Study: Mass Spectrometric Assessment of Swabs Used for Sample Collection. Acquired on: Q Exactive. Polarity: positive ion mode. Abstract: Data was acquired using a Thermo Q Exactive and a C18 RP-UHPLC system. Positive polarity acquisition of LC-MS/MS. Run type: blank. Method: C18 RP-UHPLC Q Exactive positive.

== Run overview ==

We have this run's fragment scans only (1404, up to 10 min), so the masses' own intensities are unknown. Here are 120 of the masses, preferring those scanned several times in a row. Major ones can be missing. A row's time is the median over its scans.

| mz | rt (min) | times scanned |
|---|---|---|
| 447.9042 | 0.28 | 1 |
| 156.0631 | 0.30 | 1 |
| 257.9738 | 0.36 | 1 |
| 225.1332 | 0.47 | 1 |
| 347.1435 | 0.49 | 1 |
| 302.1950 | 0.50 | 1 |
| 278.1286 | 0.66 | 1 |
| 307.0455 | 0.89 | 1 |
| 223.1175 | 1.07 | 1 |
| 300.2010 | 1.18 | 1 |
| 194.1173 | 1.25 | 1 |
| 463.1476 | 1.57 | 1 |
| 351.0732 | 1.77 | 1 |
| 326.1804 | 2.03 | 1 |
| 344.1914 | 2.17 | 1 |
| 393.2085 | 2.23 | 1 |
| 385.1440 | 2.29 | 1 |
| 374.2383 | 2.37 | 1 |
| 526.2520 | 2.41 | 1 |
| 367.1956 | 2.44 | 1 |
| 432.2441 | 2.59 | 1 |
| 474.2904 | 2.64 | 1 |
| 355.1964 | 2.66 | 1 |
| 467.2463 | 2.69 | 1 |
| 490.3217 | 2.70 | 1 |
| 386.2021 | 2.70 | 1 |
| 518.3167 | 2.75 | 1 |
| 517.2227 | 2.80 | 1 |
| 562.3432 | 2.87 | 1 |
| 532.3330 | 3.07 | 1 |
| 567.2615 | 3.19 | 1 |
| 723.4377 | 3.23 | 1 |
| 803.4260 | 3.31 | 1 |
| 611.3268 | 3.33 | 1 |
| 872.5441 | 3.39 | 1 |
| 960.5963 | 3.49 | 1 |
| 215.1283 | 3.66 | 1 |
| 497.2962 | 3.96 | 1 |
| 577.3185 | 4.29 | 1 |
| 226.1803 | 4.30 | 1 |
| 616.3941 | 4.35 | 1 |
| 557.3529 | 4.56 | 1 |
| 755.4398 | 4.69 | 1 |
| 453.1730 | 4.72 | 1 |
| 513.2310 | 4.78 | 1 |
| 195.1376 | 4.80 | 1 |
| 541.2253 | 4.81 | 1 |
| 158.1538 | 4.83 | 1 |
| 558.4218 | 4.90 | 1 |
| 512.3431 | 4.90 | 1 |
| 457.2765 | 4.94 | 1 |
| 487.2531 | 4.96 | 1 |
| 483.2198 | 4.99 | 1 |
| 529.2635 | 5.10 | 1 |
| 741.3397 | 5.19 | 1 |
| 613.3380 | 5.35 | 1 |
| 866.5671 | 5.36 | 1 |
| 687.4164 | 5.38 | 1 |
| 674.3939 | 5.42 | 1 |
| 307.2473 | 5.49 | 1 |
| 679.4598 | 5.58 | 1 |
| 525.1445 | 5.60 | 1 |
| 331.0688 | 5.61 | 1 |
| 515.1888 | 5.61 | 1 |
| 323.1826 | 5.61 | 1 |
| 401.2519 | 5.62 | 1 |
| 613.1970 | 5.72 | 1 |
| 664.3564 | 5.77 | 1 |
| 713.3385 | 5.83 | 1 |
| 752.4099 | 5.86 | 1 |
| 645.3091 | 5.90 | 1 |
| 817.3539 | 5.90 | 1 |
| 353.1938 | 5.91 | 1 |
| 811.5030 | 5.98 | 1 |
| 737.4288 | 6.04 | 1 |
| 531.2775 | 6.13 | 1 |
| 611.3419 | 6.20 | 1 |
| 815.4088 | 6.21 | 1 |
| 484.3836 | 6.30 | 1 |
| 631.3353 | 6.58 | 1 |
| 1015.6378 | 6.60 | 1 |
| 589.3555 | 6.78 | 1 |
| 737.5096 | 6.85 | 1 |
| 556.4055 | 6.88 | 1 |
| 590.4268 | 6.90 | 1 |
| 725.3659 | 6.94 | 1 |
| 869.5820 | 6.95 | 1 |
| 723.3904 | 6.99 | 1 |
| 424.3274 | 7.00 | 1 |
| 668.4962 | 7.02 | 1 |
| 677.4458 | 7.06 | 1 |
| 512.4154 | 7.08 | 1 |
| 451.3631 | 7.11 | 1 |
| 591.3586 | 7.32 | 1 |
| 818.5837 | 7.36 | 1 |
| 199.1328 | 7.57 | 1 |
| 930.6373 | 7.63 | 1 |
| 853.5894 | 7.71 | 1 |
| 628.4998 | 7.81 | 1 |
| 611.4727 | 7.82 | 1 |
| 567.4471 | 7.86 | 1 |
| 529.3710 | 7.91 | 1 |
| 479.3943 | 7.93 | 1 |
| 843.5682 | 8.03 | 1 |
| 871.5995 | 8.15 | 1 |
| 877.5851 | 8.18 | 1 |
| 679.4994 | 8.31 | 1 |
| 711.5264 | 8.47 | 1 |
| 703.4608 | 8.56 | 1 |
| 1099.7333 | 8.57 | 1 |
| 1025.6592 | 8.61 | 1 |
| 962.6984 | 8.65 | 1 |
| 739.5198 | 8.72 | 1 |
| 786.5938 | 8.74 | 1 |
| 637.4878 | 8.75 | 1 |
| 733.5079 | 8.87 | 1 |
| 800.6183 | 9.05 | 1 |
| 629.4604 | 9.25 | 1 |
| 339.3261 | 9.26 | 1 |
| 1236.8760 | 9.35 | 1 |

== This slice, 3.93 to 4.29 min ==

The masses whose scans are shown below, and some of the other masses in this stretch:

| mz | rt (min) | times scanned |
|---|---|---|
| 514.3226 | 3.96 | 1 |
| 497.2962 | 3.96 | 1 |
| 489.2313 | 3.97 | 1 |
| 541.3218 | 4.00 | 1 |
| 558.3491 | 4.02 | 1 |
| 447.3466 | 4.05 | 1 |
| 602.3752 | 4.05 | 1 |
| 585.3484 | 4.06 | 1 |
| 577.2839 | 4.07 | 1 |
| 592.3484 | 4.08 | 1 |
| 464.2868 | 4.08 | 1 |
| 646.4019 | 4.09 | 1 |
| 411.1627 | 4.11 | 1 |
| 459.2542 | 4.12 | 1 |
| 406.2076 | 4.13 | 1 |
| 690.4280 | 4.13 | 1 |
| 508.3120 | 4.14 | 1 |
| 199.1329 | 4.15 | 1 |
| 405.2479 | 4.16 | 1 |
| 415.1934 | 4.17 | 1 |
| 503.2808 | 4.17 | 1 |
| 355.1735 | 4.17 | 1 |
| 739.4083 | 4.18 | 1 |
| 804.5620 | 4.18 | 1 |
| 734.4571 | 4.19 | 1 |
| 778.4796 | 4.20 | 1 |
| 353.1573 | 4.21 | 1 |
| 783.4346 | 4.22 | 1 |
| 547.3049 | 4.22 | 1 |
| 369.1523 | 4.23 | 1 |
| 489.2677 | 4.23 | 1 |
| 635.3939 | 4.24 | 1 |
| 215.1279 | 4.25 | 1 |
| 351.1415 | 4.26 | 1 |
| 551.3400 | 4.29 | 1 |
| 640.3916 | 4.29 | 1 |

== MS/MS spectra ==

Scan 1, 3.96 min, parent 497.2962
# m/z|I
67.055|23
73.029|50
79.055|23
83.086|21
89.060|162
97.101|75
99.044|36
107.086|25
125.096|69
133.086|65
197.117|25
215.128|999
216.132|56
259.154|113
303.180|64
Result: Ion C23H45O11+, likely [M+H]+ of C23H44O11; structure open.
Peak assignments:
m/z 303.180 C15H27O6+ (loss of C8H18O5)
m/z 259.154 C13H23O5+
m/z 215.128 C11H19O4+
m/z 125.096 C8H13O+
m/z 97.101 C7H13+
m/z 89.060 C4H9O2+
m/z 73.029 C3H5O2+
Candidates for C23H44O11 [M+H]+, with the chance of each:
O=C(CCCCCCCC(=O)OCCOCCOCCOCCO)OCCOCCOCCO (in silico) (0.08)
O=C(O)CCCCCCCC(=O)OCCOCCOCCOCCOCCOCCOCCO (in silico) (0.05)
not listed (0.87)

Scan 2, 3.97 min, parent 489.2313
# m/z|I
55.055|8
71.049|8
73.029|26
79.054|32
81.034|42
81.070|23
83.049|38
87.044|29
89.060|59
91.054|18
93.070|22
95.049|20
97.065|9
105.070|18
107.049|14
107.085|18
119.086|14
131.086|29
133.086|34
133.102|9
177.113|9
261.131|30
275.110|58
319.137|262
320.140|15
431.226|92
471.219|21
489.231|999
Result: Ion C21H38NaO11+, likely [M+Na]+ of C21H38O11; structure open.
Peak assignments:
m/z 489.231 precursor
m/z 471.219 C21H36NaO10+ (loss of H2O)
m/z 319.137 C12H24NaO8+ (loss of C9H14O3)
m/z 275.110 C10H20NaO7+
m/z 261.131 C10H22NaO6+
m/z 131.086 C10H11+
m/z 119.086 C9H11+
m/z 107.085 C8H11+
m/z 107.049 C7H7O+
m/z 105.070 C8H9+
m/z 95.049 C6H7O+
m/z 93.070 C7H9+
m/z 91.054 C7H7+
m/z 89.060 C4H9O2+
m/z 87.044 C4H7O2+
m/z 83.049 C5H7O+
m/z 81.070 C6H9+
m/z 81.034 C5H5O+
m/z 79.054 C6H7+
m/z 73.029 C3H5O2+

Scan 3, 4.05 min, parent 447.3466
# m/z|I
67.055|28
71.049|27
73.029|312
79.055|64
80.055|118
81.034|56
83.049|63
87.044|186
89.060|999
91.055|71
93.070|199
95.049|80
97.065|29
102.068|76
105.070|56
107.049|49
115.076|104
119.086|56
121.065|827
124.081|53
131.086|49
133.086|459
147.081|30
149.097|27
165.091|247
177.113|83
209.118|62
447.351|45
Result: Low-mass fragments fit 121.065 C8H9O+, 119.086 C9H11+, 115.076 C6H11O2+, 105.070 C8H9+, 95.049 C6H7O+, 93.070 C7H9+, 91.055 C7H7+, 89.060 C4H9O2+, 87.044 C4H7O2+, 83.049 C5H7O+, 81.034 C5H5O+, 79.055 C6H7+, 73.029 C3H5O2+. Often a marker: 89.060 (polyethylene glycol unit); isomers are possible. Formula: undetermined. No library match. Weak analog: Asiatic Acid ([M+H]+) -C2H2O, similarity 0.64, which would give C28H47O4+.

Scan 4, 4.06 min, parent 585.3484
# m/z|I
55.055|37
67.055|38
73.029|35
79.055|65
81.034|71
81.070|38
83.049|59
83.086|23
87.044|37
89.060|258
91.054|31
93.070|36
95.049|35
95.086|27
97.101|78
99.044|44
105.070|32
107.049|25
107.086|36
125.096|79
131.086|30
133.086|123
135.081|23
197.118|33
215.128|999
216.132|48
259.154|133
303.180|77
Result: Composition C27H53O13+; not identified further.
Peak assignments:
m/z 303.180 C15H27O6+
m/z 259.154 C13H23O5+
m/z 215.128 C11H19O4+
m/z 125.096 C8H13O+
m/z 99.044 C5H7O2+
m/z 97.101 C7H13+
m/z 89.060 C4H9O2+
m/z 83.049 C5H7O+
m/z 81.034 C5H5O+
m/z 79.055 C6H7+

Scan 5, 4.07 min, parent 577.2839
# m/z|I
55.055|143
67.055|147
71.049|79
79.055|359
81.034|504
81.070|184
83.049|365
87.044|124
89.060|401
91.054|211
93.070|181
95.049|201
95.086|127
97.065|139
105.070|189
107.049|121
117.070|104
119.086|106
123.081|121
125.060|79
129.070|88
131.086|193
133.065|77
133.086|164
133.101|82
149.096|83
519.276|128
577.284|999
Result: Ion C25H46NaO13+, likely [M+Na]+ of C25H46O13; structure open. Another ion of the same compound would help confirm this.
Peak assignments:
m/z 577.284 precursor
m/z 519.276 C23H44NaO11+ (loss of C2H2O2)
m/z 149.096 C10H13O+
m/z 133.065 C9H9O+
m/z 131.086 C10H11+
m/z 129.070 C10H9+
m/z 125.060 C7H9O2+
m/z 123.081 C8H11O+
m/z 119.086 C9H11+
m/z 117.070 C9H9+
m/z 107.049 C7H7O+
m/z 105.070 C8H9+
m/z 97.065 C6H9O+
m/z 95.086 C7H11+
m/z 95.049 C6H7O+
m/z 93.070 C7H9+
m/z 91.054 C7H7+
m/z 89.060 C4H9O2+
m/z 87.044 C4H7O2+
m/z 83.049 C5H7O+
m/z 81.070 C6H9+
m/z 81.034 C5H5O+
m/z 79.055 C6H7+
m/z 71.049 C4H7O+
m/z 67.055 C5H7+
m/z 55.055 C4H7+

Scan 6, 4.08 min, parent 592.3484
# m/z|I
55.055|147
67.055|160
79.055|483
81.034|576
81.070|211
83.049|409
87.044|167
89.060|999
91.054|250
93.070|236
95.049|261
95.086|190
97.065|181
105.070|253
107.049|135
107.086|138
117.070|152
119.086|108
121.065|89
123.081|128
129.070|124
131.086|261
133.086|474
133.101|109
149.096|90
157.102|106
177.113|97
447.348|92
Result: Ion formula probably C32H50NO9+.
Peak assignments:
m/z 447.348 C28H47O4+ (loss of C4H3NO5)
m/z 157.102 C12H13+
m/z 149.096 C10H13O+
m/z 131.086 C10H11+
m/z 129.070 C10H9+
m/z 123.081 C8H11O+
m/z 121.065 C8H9O+
m/z 119.086 C9H11+
m/z 117.070 C9H9+
m/z 107.086 C8H11+
m/z 107.049 C7H7O+
m/z 105.070 C8H9+
m/z 97.065 C6H9O+
m/z 95.086 C7H11+
m/z 95.049 C6H7O+
m/z 93.070 C7H9+
m/z 91.054 C7H7+
m/z 87.044 C4H7O2+
m/z 83.049 C5H7O+
m/z 81.070 C6H9+
m/z 81.034 C5H5O+
m/z 79.055 C6H7+
m/z 67.055 C5H7+
m/z 55.055 C4H7+

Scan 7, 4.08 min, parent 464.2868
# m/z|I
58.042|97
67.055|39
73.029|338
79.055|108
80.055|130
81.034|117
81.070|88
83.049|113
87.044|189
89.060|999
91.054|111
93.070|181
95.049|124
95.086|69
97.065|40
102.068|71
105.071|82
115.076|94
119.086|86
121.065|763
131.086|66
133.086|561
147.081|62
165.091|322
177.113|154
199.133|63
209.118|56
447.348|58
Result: [M+NH4]+ of C22H38O9; best candidate, uncertain: OCCOCCOCCOCCOCCOCCOCCOCCOc1ccccc1.
Peak assignments:
m/z 209.118 C12H17O3+
m/z 199.133 C11H19O3+
m/z 165.091 C10H13O2+
m/z 147.081 C10H11O+
m/z 131.086 C10H11+
m/z 121.065 C8H9O+
m/z 119.086 C9H11+
m/z 115.076 C6H11O2+
m/z 105.071 C8H9+
m/z 95.086 C7H11+
m/z 95.049 C6H7O+
m/z 93.070 C7H9+
m/z 91.054 C7H7+
m/z 89.060 C4H9O2+
m/z 87.044 C4H7O2+
m/z 83.049 C5H7O+
m/z 81.070 C6H9+
m/z 81.034 C5H5O+
m/z 79.055 C6H7+
m/z 73.029 C3H5O2+
Candidates for C22H38O9 [M+NH4]+, with the chance of each:
OCCOCCOCCOCCOCCOCCOCCOCCOc1ccccc1 (0.57)
C#CCOCCOCCOCCOCCOCCOCCOCCOCCOCC#C (0.03)
not listed (0.40)

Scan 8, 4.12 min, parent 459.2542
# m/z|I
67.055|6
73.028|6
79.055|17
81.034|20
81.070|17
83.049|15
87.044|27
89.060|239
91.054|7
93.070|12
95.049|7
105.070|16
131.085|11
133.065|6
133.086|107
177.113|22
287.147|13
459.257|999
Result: Low-mass fragments fit 105.070 C8H9+, 89.060 C4H9O2+, 87.044 C4H7O2+, 83.049 C5H7O+, 81.070 C6H9+, 81.034 C5H5O+, 79.055 C6H7+. Often a marker: 89.060 (polyethylene glycol unit); isomers are possible. Formula: undetermined. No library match.

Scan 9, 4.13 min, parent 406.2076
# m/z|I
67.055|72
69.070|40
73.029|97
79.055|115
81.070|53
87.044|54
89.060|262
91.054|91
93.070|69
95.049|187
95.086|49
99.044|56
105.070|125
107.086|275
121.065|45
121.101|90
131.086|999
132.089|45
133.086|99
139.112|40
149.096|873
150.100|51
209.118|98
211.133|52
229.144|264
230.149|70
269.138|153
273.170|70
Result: Ion C18H32NO9+, likely [M+NH4]+ of C18H28O9; structure open.
Peak assignments:
m/z 273.170 C14H25O5+ (loss of C4H7NO4)
m/z 269.138 C14H21O5+ (loss of C4H11NO4)
m/z 229.144 C12H21O4+ (loss of C6H11NO5)
m/z 211.133 C12H19O3+ (loss of C6H13NO6)
m/z 209.118 C12H17O3+ (loss of C6H15NO6)
m/z 149.096 C10H13O+
m/z 131.086 C10H11+
m/z 121.101 C9H13+
m/z 121.065 C8H9O+
m/z 107.086 C8H11+
m/z 105.070 C8H9+
m/z 99.044 C5H7O2+
m/z 95.086 C7H11+
m/z 95.049 C6H7O+
m/z 93.070 C7H9+
m/z 91.054 C7H7+
m/z 89.060 C4H9O2+
m/z 87.044 C4H7O2+
m/z 81.070 C6H9+
m/z 79.055 C6H7+
m/z 73.029 C3H5O2+
m/z 67.055 C5H7+

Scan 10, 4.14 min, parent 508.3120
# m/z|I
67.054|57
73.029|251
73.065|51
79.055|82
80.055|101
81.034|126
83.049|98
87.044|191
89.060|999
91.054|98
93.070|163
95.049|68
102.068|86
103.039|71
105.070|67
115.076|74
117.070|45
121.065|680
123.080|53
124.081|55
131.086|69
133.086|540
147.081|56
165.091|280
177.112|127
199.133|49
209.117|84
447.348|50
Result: Ion C24H46NO10+, likely [M+NH4]+ of C24H42O10; structure open.
Peak assignments:
m/z 209.117 C12H17O3+
m/z 199.133 C11H19O3+
m/z 165.091 C10H13O2+
m/z 147.081 C10H11O+
m/z 131.086 C10H11+
m/z 123.080 C8H11O+
m/z 121.065 C8H9O+
m/z 117.070 C9H9+
m/z 115.076 C6H11O2+
m/z 105.070 C8H9+
m/z 103.039 C4H7O3+
m/z 95.049 C6H7O+
m/z 93.070 C7H9+
m/z 91.054 C7H7+
m/z 89.060 C4H9O2+
m/z 87.044 C4H7O2+
m/z 83.049 C5H7O+
m/z 81.034 C5H5O+
m/z 79.055 C6H7+
m/z 73.065 C4H9O+
m/z 73.029 C3H5O2+
m/z 67.054 C5H7+
Candidates for C24H42O10 [M+NH4]+, with the chance of each:
OCCOCCOCCOCCOCCOCCOCCOCCOCCOc1ccccc1 (0.47)
not listed (0.53)

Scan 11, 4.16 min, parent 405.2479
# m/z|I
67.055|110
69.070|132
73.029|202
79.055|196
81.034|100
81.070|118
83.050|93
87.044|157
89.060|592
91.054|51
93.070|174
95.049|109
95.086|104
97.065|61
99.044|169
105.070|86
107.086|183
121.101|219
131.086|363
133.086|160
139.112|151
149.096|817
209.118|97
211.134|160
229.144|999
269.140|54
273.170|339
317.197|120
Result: Ion formula probably C20H37O8+.
Peak assignments:
m/z 317.197 C16H29O6+ (loss of C4H8O2)
m/z 273.170 C14H25O5+ (loss of C6H12O3)
m/z 229.144 C12H21O4+ (loss of C8H16O4)
m/z 211.134 C12H19O3+ (loss of C8H18O5)
m/z 209.118 C12H17O3+
m/z 149.096 C10H13O+
m/z 139.112 C9H15O+
m/z 131.086 C10H11+
m/z 121.101 C9H13+
m/z 107.086 C8H11+
m/z 105.070 C8H9+
m/z 99.044 C5H7O2+
m/z 97.065 C6H9O+
m/z 95.086 C7H11+
m/z 95.049 C6H7O+
m/z 93.070 C7H9+
m/z 91.054 C7H7+
m/z 89.060 C4H9O2+
m/z 87.044 C4H7O2+
m/z 83.050 C5H7O+
m/z 81.070 C6H9+
m/z 81.034 C5H5O+
m/z 79.055 C6H7+
m/z 73.029 C3H5O2+
m/z 69.070 C5H9+
m/z 67.055 C5H7+

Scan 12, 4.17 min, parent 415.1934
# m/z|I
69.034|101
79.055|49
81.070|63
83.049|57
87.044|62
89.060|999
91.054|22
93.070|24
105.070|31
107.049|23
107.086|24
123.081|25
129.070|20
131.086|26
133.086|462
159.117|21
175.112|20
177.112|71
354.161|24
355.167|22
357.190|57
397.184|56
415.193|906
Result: Low-mass fragments fit 89.060 C4H9O2+, 87.044 C4H7O2+, 83.049 C5H7O+, 81.070 C6H9+, 69.034 C4H5O+. Often a marker: 89.060 (polyethylene glycol unit); isomers are possible. Formula: undetermined. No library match.

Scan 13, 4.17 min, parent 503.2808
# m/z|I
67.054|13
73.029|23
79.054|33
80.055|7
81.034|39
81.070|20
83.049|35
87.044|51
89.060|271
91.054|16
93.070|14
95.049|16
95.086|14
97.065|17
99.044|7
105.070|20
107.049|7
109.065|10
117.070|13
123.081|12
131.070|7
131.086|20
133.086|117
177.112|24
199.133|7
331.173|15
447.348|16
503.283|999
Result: Low-mass fragments fit 131.086 C10H11+, 105.070 C8H9+, 97.065 C6H9O+, 95.086 C7H11+, 95.049 C6H7O+, 93.070 C7H9+, 91.054 C7H7+, 89.060 C4H9O2+, 87.044 C4H7O2+, 83.049 C5H7O+, 81.070 C6H9+, 81.034 C5H5O+, 79.054 C6H7+, 73.029 C3H5O2+. Often a marker: 89.060 (polyethylene glycol unit); isomers are possible. Formula: undetermined. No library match.

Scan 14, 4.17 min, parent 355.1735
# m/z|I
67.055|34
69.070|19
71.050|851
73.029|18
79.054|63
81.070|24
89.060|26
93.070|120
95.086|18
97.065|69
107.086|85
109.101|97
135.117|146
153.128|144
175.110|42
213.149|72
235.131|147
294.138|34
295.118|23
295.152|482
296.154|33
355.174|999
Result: Ion C16H28NaO7+, likely [M+Na]+ of C16H28O7; structure open.
Peak assignments:
m/z 355.174 precursor
m/z 295.152 C14H24NaO5+ (loss of C2H4O2)
m/z 235.131 C12H20NaO3+ (loss of C4H8O4)
m/z 213.149 C12H21O3+ (loss of C4H7NaO4)
m/z 175.110 C10H16NaO+ (loss of C6H12O6)
m/z 153.128 C10H17O+
m/z 135.117 C10H15+
m/z 109.101 C8H13+
m/z 107.086 C8H11+
m/z 97.065 C6H9O+
m/z 93.070 C7H9+
m/z 79.054 C6H7+
m/z 71.050 C4H7O+

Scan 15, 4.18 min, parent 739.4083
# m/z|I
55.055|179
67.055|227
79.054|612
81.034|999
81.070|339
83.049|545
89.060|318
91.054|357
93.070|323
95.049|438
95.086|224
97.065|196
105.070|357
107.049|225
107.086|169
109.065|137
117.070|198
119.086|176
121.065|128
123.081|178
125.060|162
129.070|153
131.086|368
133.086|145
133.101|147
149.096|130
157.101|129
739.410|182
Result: Ion formula probably C33H64NaO16+. Another ion of the same compound would help confirm this.
Peak assignments:
m/z 739.410 precursor
m/z 157.101 C12H13+
m/z 149.096 C10H13O+
m/z 131.086 C10H11+
m/z 129.070 C10H9+
m/z 125.060 C7H9O2+
m/z 123.081 C8H11O+
m/z 121.065 C8H9O+
m/z 119.086 C9H11+
m/z 117.070 C9H9+
m/z 109.065 C7H9O+
m/z 107.086 C8H11+
m/z 107.049 C7H7O+
m/z 105.070 C8H9+
m/z 97.065 C6H9O+
m/z 95.086 C7H11+
m/z 95.049 C6H7O+
m/z 93.070 C7H9+
m/z 91.054 C7H7+
m/z 89.060 C4H9O2+
m/z 83.049 C5H7O+
m/z 81.070 C6H9+
m/z 81.034 C5H5O+
m/z 79.054 C6H7+
m/z 67.055 C5H7+
m/z 55.055 C4H7+

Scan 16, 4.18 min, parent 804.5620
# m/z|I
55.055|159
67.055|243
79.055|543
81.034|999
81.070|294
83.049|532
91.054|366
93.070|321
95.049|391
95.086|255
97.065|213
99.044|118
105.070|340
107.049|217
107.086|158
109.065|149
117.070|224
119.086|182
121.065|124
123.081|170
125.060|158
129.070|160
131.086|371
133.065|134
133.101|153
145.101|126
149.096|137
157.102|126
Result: Ion formula probably C46H78NO10+.
Peak assignments:
m/z 157.102 C12H13+
m/z 149.096 C10H13O+
m/z 145.101 C11H13+
m/z 133.065 C9H9O+
m/z 131.086 C10H11+
m/z 129.070 C10H9+
m/z 125.060 C7H9O2+
m/z 123.081 C8H11O+
m/z 121.065 C8H9O+
m/z 119.086 C9H11+
m/z 117.070 C9H9+
m/z 109.065 C7H9O+
m/z 107.086 C8H11+
m/z 107.049 C7H7O+
m/z 105.070 C8H9+
m/z 99.044 C5H7O2+
m/z 97.065 C6H9O+
m/z 95.086 C7H11+
m/z 95.049 C6H7O+
m/z 93.070 C7H9+
m/z 91.054 C7H7+
m/z 83.049 C5H7O+
m/z 81.070 C6H9+
m/z 81.034 C5H5O+
m/z 79.055 C6H7+
m/z 67.055 C5H7+
m/z 55.055 C4H7+

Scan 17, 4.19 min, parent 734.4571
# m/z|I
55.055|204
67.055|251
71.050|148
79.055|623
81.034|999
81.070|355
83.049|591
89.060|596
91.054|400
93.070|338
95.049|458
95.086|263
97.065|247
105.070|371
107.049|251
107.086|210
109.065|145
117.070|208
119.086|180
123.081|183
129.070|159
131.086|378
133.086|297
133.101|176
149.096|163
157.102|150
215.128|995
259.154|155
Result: Ion formula probably C33H68NO16+. This scan alone may not settle the call.
Peak assignments:
m/z 259.154 C13H23O5+
m/z 215.128 C11H19O4+
m/z 157.102 C12H13+
m/z 149.096 C10H13O+
m/z 131.086 C10H11+
m/z 129.070 C10H9+
m/z 123.081 C8H11O+
m/z 119.086 C9H11+
m/z 117.070 C9H9+
m/z 109.065 C7H9O+
m/z 107.086 C8H11+
m/z 107.049 C7H7O+
m/z 105.070 C8H9+
m/z 97.065 C6H9O+
m/z 95.086 C7H11+
m/z 95.049 C6H7O+
m/z 93.070 C7H9+
m/z 91.054 C7H7+
m/z 89.060 C4H9O2+
m/z 83.049 C5H7O+
m/z 81.070 C6H9+
m/z 81.034 C5H5O+
m/z 79.055 C6H7+
m/z 71.050 C4H7O+
m/z 67.055 C5H7+
m/z 55.055 C4H7+

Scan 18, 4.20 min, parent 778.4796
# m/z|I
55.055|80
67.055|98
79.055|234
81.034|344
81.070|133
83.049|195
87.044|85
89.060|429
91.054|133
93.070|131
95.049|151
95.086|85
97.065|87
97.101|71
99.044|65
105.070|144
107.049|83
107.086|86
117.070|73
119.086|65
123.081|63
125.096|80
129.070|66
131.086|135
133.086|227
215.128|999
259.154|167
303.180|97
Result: Ion C35H72NO17+, likely [M+NH4]+ of C35H68O17; structure open.
Peak assignments:
m/z 303.180 C15H27O6+
m/z 259.154 C13H23O5+
m/z 215.128 C11H19O4+
m/z 131.086 C10H11+
m/z 129.070 C10H9+
m/z 125.096 C8H13O+
m/z 123.081 C8H11O+
m/z 119.086 C9H11+
m/z 117.070 C9H9+
m/z 107.086 C8H11+
m/z 107.049 C7H7O+
m/z 105.070 C8H9+
m/z 99.044 C5H7O2+
m/z 97.101 C7H13+
m/z 97.065 C6H9O+
m/z 95.086 C7H11+
m/z 95.049 C6H7O+
m/z 93.070 C7H9+
m/z 91.054 C7H7+
m/z 89.060 C4H9O2+
m/z 87.044 C4H7O2+
m/z 83.049 C5H7O+
m/z 81.070 C6H9+
m/z 81.034 C5H5O+
m/z 79.055 C6H7+
m/z 67.055 C5H7+
m/z 55.055 C4H7+
Candidates for C35H68O17 [M+NH4]+, with the chance of each:
O=C(O)CCCCCCCC(=O)OCCOCCOCCOCCOCCOCCOCCOCCOCCOCCOCCOCCOCCO (in silico) (0.22)
not listed (0.78)

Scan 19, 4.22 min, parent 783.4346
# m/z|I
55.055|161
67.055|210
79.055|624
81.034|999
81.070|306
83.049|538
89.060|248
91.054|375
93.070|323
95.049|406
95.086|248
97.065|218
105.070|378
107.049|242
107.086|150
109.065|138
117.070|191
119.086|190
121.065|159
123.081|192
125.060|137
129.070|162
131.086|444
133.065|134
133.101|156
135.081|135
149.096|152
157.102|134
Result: Appears at about the same time as scan 18, and the two masses fit one molecule, C35H68O17, as [M+NH4]+ there and [M+Na]+ here. That would make the ion C35H68NaO17+.
Peak assignments:
m/z 157.102 C12H13+
m/z 149.096 C10H13O+
m/z 135.081 C9H11O+
m/z 133.065 C9H9O+
m/z 131.086 C10H11+
m/z 129.070 C10H9+
m/z 125.060 C7H9O2+
m/z 123.081 C8H11O+
m/z 121.065 C8H9O+
m/z 119.086 C9H11+
m/z 117.070 C9H9+
m/z 109.065 C7H9O+
m/z 107.086 C8H11+
m/z 107.049 C7H7O+
m/z 105.070 C8H9+
m/z 97.065 C6H9O+
m/z 95.086 C7H11+
m/z 95.049 C6H7O+
m/z 93.070 C7H9+
m/z 91.054 C7H7+
m/z 89.060 C4H9O2+
m/z 83.049 C5H7O+
m/z 81.070 C6H9+
m/z 81.034 C5H5O+
m/z 79.055 C6H7+
m/z 67.055 C5H7+
m/z 55.055 C4H7+

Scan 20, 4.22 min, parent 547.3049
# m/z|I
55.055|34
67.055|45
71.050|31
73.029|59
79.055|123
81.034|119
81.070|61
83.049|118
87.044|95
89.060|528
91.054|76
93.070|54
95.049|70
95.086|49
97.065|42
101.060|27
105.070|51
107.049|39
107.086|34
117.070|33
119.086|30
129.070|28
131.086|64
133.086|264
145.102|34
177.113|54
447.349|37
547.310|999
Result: Low-mass fragments fit 145.102 C11H13+, 131.086 C10H11+, 129.070 C10H9+, 119.086 C9H11+, 117.070 C9H9+, 107.086 C8H11+, 107.049 C7H7O+, 105.070 C8H9+, 101.060 C5H9O2+, 97.065 C6H9O+, 95.086 C7H11+, 95.049 C6H7O+, 93.070 C7H9+, 91.054 C7H7+, 89.060 C4H9O2+, 87.044 C4H7O2+, 83.049 C5H7O+, 81.070 C6H9+, 81.034 C5H5O+, 79.055 C6H7+, 73.029 C3H5O2+, 71.050 C4H7O+, 67.055 C5H7+, 55.055 C4H7+. Often a marker: 89.060 (polyethylene glycol unit); isomers are possible. Ranked ion formulas (unconfirmed): C26H47N2O8S+ 0.12. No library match.

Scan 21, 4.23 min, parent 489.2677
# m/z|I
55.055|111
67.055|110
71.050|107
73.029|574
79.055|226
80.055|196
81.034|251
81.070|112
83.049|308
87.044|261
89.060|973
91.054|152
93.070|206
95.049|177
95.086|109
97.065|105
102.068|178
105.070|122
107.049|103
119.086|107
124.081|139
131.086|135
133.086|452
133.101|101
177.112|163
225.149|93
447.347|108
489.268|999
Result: Ion formula probably C22H42NaO10+. Another ion of the same compound would help confirm this.
Peak assignments:
m/z 489.268 precursor
m/z 225.149 C13H21O3+
m/z 131.086 C10H11+
m/z 119.086 C9H11+
m/z 107.049 C7H7O+
m/z 105.070 C8H9+
m/z 97.065 C6H9O+
m/z 95.086 C7H11+
m/z 95.049 C6H7O+
m/z 93.070 C7H9+
m/z 91.054 C7H7+
m/z 89.060 C4H9O2+
m/z 87.044 C4H7O2+
m/z 83.049 C5H7O+
m/z 81.070 C6H9+
m/z 81.034 C5H5O+
m/z 79.055 C6H7+
m/z 73.029 C3H5O2+
m/z 71.050 C4H7O+
m/z 67.055 C5H7+
m/z 55.055 C4H7+

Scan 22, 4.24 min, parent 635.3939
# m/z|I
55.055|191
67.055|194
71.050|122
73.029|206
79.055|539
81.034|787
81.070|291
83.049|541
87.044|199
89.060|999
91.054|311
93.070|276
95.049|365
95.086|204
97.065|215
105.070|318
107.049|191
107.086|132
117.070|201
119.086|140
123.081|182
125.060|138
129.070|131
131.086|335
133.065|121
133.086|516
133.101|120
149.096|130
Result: Low-mass fragments fit 149.096 C10H13O+, 131.086 C10H11+, 129.070 C10H9+, 125.060 C7H9O2+, 123.081 C8H11O+, 119.086 C9H11+, 117.070 C9H9+, 107.086 C8H11+, 107.049 C7H7O+, 105.070 C8H9+, 97.065 C6H9O+, 95.086 C7H11+, 95.049 C6H7O+, 93.070 C7H9+, 91.054 C7H7+, 89.060 C4H9O2+, 87.044 C4H7O2+, 83.049 C5H7O+, 81.070 C6H9+, 81.034 C5H5O+, 79.055 C6H7+, 73.029 C3H5O2+, 71.050 C4H7O+, 67.055 C5H7+, 55.055 C4H7+. Often a marker: 91.054 (benzyl or tropylium), 89.060 (polyethylene glycol unit); isomers are possible. Formula: undetermined. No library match.

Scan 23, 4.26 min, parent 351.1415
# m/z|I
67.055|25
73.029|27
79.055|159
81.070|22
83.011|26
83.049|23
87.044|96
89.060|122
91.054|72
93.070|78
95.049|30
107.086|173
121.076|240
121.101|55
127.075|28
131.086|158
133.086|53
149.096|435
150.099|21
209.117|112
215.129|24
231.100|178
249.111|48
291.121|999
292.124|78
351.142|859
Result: Ion formula probably C16H24NaO7+.
Peak assignments:
m/z 351.142 precursor
m/z 291.121 C14H20NaO5+ (loss of C2H4O2)
m/z 249.111 C12H18NaO4+ (loss of C4H6O3)
m/z 231.100 C12H16NaO3+ (loss of C4H8O4)
m/z 209.117 C12H17O3+ (loss of C4H7NaO4)
m/z 149.096 C10H13O+
m/z 131.086 C10H11+
m/z 121.101 C9H13+
m/z 107.086 C8H11+
m/z 93.070 C7H9+
m/z 91.054 C7H7+
m/z 89.060 C4H9O2+
m/z 87.044 C4H7O2+
m/z 79.055 C6H7+

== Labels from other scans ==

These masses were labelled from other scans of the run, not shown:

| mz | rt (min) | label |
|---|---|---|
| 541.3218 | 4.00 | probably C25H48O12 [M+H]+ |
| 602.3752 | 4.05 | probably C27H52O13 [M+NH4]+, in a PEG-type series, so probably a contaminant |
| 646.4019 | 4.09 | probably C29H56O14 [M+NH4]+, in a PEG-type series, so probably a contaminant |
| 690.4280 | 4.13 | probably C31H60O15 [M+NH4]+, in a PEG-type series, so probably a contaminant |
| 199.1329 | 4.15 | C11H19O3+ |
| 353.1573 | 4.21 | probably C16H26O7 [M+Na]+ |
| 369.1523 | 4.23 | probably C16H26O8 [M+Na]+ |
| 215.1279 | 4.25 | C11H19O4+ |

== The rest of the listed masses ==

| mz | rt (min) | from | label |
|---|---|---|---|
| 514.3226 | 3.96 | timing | probably [M+NH4]+ of the molecule that gives 497.2962 (C23H44O11) |
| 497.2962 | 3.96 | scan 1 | probably C23H44O11 [M+H]+ |
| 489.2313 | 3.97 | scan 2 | probably C21H38O11 [M+Na]+ |
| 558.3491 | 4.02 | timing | probably [M+NH4]+ of the molecule that gives 541.3218 (C25H48O12) |
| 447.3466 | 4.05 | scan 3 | unlabelled |
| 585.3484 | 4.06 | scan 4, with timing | probably [M+H]+ of the molecule that gives 602.3752 (C27H52O13), in a PEG-type series, so probably a contaminant |
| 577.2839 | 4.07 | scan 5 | probably C25H46O13 [M+Na]+ |
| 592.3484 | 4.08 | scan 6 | tentatively C32H50NO9+ |
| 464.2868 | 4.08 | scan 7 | tentatively OCCOCCOCCOCCOCCOCCOCCOCCOc1ccccc1, C22H38O9 [M+NH4]+, usually a lab contaminant |
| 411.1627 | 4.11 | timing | probably [M+Na]+ of the molecule that gives 406.2076 (C18H28O9) |
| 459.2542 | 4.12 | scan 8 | unlabelled |
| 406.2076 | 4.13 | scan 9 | probably C18H28O9 [M+NH4]+ |
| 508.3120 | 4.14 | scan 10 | probably C24H42O10 [M+NH4]+ |
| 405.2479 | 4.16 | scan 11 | tentatively C20H37O8+ |
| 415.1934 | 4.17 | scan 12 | unlabelled |
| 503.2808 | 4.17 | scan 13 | unlabelled |
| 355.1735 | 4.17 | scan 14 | probably C16H28O7 [M+Na]+ |
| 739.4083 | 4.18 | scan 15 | tentatively C33H64NaO16+ |
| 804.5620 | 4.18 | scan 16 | tentatively C46H78NO10+ |
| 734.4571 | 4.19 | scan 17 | tentatively C33H68NO16+ |
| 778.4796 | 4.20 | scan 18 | probably C35H68O17 [M+NH4]+ |
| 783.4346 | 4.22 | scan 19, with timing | probably [M+Na]+ of the molecule that gives 778.4796 (C35H68O17) |
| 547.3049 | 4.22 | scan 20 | unlabelled |
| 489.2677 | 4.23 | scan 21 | tentatively C22H42NaO10+ |
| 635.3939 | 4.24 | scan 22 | unlabelled |
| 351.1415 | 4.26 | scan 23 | tentatively C16H24NaO7+ |
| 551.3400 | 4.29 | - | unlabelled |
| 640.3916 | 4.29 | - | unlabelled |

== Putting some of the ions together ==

- At 3.96 min, 2 masses probably come from one molecule, C23H44O11: 497.2962 [M+H]+ and 514.3226 [M+NH4]+.
- At 4.00 min, 2 masses probably come from one molecule, C25H48O12: 541.3218 [M+H]+ and 558.3491 [M+NH4]+.
- At 4.05 min, 2 masses probably come from one molecule, C27H52O13, in a PEG-type series, so probably a contaminant: 602.3752 [M+NH4]+ and 585.3484 [M+H]+.
- At 4.13 min, 2 masses probably come from one molecule, C18H28O9: 406.2076 [M+NH4]+ and 411.1627 [M+Na]+.
- At 4.20 min, 2 masses probably come from one molecule, C35H68O17: 778.4796 [M+NH4]+ and 783.4346 [M+Na]+.